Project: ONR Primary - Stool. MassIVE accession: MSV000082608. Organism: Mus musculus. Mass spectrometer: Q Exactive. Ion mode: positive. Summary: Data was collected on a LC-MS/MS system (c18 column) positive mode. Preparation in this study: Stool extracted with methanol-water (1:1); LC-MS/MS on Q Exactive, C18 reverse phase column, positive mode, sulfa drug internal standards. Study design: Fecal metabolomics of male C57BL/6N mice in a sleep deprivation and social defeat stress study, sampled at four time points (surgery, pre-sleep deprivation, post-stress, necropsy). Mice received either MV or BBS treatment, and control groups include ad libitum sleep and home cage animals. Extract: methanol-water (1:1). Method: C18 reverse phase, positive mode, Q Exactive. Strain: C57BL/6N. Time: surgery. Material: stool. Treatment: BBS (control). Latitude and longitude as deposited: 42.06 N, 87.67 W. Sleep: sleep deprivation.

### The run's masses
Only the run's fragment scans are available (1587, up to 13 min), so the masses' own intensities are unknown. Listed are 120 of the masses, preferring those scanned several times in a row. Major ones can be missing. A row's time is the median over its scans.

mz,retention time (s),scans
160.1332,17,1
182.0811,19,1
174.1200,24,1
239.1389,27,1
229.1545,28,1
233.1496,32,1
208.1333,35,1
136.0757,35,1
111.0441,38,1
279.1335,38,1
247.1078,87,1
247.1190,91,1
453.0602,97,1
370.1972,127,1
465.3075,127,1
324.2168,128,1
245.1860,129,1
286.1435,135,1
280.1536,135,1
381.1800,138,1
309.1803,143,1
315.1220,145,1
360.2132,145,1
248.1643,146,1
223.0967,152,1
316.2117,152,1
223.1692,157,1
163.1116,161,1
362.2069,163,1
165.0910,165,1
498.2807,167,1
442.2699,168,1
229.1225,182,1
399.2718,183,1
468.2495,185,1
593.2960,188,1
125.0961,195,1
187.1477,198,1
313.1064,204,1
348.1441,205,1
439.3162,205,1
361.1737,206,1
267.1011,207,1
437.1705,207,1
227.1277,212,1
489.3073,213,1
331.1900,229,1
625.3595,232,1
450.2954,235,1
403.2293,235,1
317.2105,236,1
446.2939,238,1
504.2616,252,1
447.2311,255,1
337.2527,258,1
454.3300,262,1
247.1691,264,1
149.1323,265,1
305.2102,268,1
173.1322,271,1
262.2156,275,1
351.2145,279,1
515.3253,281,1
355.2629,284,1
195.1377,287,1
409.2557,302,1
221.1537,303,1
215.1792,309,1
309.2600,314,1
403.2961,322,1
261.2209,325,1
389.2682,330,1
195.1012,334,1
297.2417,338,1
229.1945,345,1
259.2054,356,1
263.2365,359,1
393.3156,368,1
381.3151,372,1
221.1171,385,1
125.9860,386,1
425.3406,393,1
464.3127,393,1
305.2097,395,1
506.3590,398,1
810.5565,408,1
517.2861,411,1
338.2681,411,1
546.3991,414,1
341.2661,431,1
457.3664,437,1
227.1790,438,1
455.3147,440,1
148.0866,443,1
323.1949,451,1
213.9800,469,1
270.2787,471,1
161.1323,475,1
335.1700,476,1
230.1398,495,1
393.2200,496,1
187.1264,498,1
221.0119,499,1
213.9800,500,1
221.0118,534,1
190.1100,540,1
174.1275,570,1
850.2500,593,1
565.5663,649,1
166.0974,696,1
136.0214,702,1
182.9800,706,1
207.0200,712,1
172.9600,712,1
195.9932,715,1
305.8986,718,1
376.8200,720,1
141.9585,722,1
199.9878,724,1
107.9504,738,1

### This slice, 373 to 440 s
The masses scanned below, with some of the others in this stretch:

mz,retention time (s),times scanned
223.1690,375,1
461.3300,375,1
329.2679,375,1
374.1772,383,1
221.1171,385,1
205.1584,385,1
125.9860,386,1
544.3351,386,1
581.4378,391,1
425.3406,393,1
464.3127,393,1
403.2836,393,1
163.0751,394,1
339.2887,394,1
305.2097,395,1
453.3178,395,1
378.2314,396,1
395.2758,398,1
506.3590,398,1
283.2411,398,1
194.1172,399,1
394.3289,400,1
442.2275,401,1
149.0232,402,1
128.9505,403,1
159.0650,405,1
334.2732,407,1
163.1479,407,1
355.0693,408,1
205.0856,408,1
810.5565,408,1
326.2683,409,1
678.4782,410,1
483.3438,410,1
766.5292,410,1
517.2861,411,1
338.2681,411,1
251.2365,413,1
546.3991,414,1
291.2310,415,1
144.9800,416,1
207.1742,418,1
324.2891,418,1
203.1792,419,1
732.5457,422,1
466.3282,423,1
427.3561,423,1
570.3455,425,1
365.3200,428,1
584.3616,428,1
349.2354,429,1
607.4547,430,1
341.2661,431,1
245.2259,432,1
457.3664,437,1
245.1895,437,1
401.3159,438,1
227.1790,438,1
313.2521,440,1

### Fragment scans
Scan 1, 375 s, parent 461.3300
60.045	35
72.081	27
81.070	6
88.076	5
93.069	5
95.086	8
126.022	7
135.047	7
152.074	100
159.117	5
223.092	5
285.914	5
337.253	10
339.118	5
Low-mass fragments fit 159.117 C12H15+, 95.086 C7H11+, 93.069 C7H9+, 81.070 C6H9+, 72.081 C4H10N+, 60.045 C2H6NO+. No confident formula. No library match.

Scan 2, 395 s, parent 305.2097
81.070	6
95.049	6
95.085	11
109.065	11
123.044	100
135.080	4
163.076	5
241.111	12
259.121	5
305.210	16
Best ion formula, uncertain: C19H29O3+.
Peak assignments: 81.070 C6H9+ | 95.049 C6H7O+ | 95.085 C7H11+ | 109.065 C7H9O+ | 123.044 C7H7O2+ | 135.080 C9H11O+ | 163.076 C10H11O2+ | 305.210 precursor

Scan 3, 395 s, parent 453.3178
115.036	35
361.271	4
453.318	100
C24H46NaO6+; most likely C24H46O6 as [M+Na]+. No structure assigned.
Peak assignments: 115.036 C3H8NaO3+ | 361.271 C21H38NaO3+ | 453.318 precursor

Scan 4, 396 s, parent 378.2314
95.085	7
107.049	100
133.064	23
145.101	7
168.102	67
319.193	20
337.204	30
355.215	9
Low-mass fragments fit 145.101 C11H13+, 107.049 C7H7O+, 95.085 C7H11+. Candidate ion formulas, none certain: C18H36NO5S+, score 0.13. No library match.

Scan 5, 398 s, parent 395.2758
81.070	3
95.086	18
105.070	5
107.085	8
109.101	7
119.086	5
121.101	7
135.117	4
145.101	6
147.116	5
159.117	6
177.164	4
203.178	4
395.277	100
Low-mass fragments fit 159.117 C12H15+, 147.116 C11H15+, 145.101 C11H13+, 135.117 C10H15+, 121.101 C9H13+, 119.086 C9H11+, 109.101 C8H13+, 107.085 C8H11+, 105.070 C8H9+, 95.086 C7H11+, 81.070 C6H9+. Candidate ion formulas, none certain: C21H40NaO5+, score 0.15. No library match.

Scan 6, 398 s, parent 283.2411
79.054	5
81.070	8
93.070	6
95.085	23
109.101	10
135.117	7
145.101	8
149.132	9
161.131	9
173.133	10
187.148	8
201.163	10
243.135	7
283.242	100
Best ion formula, uncertain: C21H31+.
Peak assignments: 79.054 C6H7+ | 81.070 C6H9+ | 93.070 C7H9+ | 95.085 C7H11+ | 109.101 C8H13+ | 135.117 C10H15+ | 145.101 C11H13+ | 149.132 C11H17+ | 161.131 C12H17+ | 173.133 C13H17+ | 187.148 C14H19+ | 201.163 C15H21+ | 283.242 precursor

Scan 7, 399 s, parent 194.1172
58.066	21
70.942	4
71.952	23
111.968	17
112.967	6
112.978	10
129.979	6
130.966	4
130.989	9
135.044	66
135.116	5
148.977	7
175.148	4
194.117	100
C11H16NO2+; most likely C11H16NO2 as [M]+. No structure assigned.
Peak assignments: 58.066 C3H8N+ | 135.044 C8H7O2+ | 135.116 C10H15+ | 194.117 precursor
Possible structures for C11H16NO2 [M]+ (probability): (4-carboxyphenyl)methyl-trimethylazanium, C[N+](C)(C)Cc1ccc(C(=O)O)cc1 0.48 | (3-carboxyphenyl)methyl-trimethylazanium, C[N+](C)(C)Cc1cccc(C(=O)O)c1 0.03 | none of these 0.49

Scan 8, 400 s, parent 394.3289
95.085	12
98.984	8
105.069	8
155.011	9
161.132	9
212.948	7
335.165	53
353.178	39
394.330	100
Best ion formula, uncertain: C24H44NO3+. A better scan would help confirm this.

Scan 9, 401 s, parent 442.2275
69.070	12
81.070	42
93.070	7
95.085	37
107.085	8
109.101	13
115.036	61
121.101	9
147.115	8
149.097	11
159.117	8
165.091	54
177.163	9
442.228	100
[M+Na]+ of C24H34O6; a weak lead is COCC(Cc1ccc(OC)c(OC)c1)C(COC)Cc1ccc(OC)c(OC)c1 or something close to it. What was isolated is the M+1 isotope of that ion.

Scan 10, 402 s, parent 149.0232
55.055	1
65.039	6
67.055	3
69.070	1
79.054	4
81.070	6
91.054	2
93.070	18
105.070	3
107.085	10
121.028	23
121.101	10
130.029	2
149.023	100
Ion formula C8H5O3+; adduct and structure open.

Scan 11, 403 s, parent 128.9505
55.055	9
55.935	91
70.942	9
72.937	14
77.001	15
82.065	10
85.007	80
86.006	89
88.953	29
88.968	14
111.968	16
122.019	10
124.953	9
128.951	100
Likely inorganic or metal-containing ion.

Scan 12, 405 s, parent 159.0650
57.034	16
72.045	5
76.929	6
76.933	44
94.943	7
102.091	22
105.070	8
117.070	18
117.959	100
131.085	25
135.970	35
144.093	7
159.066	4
Likely inorganic or metal-containing ion.

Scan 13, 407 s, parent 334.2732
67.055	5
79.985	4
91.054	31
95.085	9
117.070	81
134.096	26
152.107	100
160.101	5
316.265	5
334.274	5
[M+H]+ of C21H35NO2; a weak lead is N-(1-hydroxy-3-phenylpropan-2-yl)dodecanamide, CCCCCCCCCCCC(=O)NC(CO)Cc1ccccc1 or something close to it. Likely class: Benzene and substituted derivatives.
Peak assignments: 67.055 C5H7+ | 91.054 C7H7+ | 95.085 C7H11+ | 117.070 C9H9+ | 134.096 C9H12N+ | 152.107 C9H14NO+ | 316.265 C21H34NO+ | 334.274 precursor

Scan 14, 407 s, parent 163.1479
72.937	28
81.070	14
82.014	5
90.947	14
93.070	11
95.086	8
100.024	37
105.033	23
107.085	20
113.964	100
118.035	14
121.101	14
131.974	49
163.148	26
Best ion formula, uncertain: C12H19+. Some main peaks are unassigned, so the spectrum may be mixed.

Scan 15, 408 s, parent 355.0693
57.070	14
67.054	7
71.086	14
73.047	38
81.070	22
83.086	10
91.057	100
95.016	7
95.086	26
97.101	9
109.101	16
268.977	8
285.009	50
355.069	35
Likely metal adduct ion.

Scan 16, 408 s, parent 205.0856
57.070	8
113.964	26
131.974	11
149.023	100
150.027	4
Likely Monobutyl phthalate, CCCCOC(=O)c1ccccc1C(=O)O (C12H14O4, [M+H-H2O]+). Likely class: Benzene and substituted derivatives.
Peak assignments: 57.070 C4H9+ (*CCCC) | 149.023 C8H5O3+ (*C(=O)c1ccccc1C(=O)O)
Possible structures for C12H14O4 [M+H-H2O]+ (probability): Monobutyl phthalate, CCCCOC(=O)c1ccccc1C(=O)O 0.74 | none of these 0.26

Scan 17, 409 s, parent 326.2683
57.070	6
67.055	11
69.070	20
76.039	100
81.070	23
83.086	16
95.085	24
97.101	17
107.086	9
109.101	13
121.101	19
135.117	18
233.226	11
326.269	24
Likely the lipid FA 17:1 amide of glycine (C19H35NO3, [M+H]+).
Peak assignments: 57.070 C4H9+ | 67.055 C5H7+ | 69.070 C5H9+ | 76.039 C2H6NO2+ | 81.070 C6H9+ | 83.086 C6H11+ | 95.085 C7H11+ | 97.101 C7H13+ | 107.086 C8H11+ | 109.101 C8H13+ | 121.101 C9H13+ | 135.117 C10H15+ | 233.226 C17H29+ | 326.269 precursor

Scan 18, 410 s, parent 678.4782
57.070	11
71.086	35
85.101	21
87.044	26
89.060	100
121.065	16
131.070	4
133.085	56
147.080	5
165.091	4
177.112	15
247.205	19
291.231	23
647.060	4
C35H68NO11+; most likely C35H64O11 as [M+NH4]+. No structure assigned. Likely class: Phenol ethers.
Peak assignments: 57.070 C4H9+ | 71.086 C5H11+ | 85.101 C6H13+ | 87.044 C4H7O2+ | 89.060 C4H9O2+ | 121.065 C8H9O+ | 131.070 C6H11O3+ | 133.085 C6H13O3+ | 147.080 C10H11O+ | 165.091 C10H13O2+ | 177.112 C8H17O4+ | 247.205 C17H27O+ | 291.231 C19H31O2+
Possible structures for C35H64O11 [M+NH4]+ (probability): CCCCCCCCCc1ccc(OCCOCCOCCOCCOCCOCCOCCOCCOCCOCCO)cc1 0.29 | CCCCCCC(C)(C)c1ccc(OCCOCCOCCOCCOCCOCCOCCOCCOCCOCCO)cc1 0.14 | CC(C)C(C)CC(C)(C)c1ccc(OCCOCCOCCOCCOCCOCCOCCOCCOCCOCCO)cc1 0.06 | CC(C)CCCCCCc1ccc(OCCOCCOCCOCCOCCOCCOCCOCCOCCOCCO)cc1 0.03 | none of these 0.48

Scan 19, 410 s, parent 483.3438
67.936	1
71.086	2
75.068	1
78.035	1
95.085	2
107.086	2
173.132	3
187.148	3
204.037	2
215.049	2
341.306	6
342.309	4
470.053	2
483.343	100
Low-mass fragments fit 173.132 C13H17+, 95.085 C7H11+, 71.086 C5H11+. No confident formula. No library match.

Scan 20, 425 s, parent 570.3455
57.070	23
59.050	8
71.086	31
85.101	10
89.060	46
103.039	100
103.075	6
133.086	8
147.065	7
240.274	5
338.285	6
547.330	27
Candidate ion formulas, none certain: C30H52NO7S+, score 0.79; C26H52NO12+, score 0.15. Top candidate: [M+H]+ of C30H51NO7S. Assuming C30H52NO7S+: peaks explained: 338.285 C24H36N+, 147.065 C6H11O4+, 103.075 C5H11O2+, 103.039 C4H7O3+, 85.101 C6H13+, 71.086 C5H11+, 59.050 C3H7O+, 57.070 C4H9+. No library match.

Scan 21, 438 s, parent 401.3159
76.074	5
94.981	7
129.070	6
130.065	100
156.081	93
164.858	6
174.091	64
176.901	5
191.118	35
C25H41N2O2+; most likely C25H40N2O2 as [M+H]+. No structure assigned. Likely class: Indoles and derivatives.
Peak assignments: 129.070 C10H9+ | 130.065 C9H8N+ | 156.081 C11H10N+ | 174.091 C11H12NO+ | 191.118 C11H15N2O+
Possible structures for C25H40N2O2 [M+H]+ (probability): CCCCCCCCCCCCCC(=O)NCCc1c[nH]c2ccc(OC)cc12 (in silico) 0.19 | none of these 0.81

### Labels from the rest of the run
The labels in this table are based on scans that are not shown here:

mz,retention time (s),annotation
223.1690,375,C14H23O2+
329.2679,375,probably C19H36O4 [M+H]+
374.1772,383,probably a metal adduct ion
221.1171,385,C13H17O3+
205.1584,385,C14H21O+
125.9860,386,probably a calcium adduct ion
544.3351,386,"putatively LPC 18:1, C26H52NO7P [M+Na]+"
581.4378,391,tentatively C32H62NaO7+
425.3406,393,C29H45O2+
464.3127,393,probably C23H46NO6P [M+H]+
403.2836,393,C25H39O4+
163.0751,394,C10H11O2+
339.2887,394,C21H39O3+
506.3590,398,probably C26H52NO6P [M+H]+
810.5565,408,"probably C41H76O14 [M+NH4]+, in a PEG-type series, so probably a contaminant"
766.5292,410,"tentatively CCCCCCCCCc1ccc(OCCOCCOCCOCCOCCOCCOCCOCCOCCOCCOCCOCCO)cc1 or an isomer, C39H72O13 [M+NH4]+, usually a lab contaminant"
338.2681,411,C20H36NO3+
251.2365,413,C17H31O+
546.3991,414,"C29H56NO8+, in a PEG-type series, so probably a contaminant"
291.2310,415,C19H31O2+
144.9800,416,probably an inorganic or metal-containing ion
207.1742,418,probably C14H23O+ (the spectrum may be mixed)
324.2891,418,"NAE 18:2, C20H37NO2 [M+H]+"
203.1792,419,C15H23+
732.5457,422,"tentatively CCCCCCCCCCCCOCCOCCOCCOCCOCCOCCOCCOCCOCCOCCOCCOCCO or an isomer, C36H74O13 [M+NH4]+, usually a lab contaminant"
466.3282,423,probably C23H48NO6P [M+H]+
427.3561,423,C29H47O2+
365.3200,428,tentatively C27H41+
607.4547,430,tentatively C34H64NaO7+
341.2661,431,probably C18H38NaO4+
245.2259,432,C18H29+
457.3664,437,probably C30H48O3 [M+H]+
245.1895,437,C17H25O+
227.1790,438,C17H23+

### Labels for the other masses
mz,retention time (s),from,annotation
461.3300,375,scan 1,unknown
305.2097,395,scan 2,tentatively C19H29O3+
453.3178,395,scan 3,probably C24H46O6 [M+Na]+
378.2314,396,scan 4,unknown
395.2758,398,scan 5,unknown
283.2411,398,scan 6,tentatively C21H31+
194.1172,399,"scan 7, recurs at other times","probably C11H16NO2 [M]+ (perhaps background, or a peak's tail)"
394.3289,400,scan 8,tentatively C24H44NO3+
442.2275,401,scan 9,perhaps an isotope peak of C24H34NaO6+
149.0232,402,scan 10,probably C8H5O3+
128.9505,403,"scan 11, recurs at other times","probably an inorganic or metal-containing ion (perhaps background, or a peak's tail)"
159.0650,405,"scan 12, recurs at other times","probably an inorganic or metal-containing ion (perhaps background, or a peak's tail)"
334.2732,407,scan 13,"tentatively N-(1-hydroxy-3-phenylpropan-2-yl)dodecanamide or an isomer, C21H35NO2 [M+H]+"
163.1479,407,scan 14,tentatively C12H19+ (the spectrum may be mixed)
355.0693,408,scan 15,probably a metal adduct ion
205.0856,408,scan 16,"likely Monobutyl phthalate, C12H14O4 [M+H-H2O]+, usually a lab contaminant"
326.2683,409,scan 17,"likely FA 17:1 amide of glycine, C19H35NO3 [M+H]+"
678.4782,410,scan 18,"probably C35H64O11 [M+NH4]+, in a PEG-type series, so probably a contaminant"
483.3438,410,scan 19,unknown
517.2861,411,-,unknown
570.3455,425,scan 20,unknown
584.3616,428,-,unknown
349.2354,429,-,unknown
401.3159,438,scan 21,probably C25H40N2O2 [M+H]+
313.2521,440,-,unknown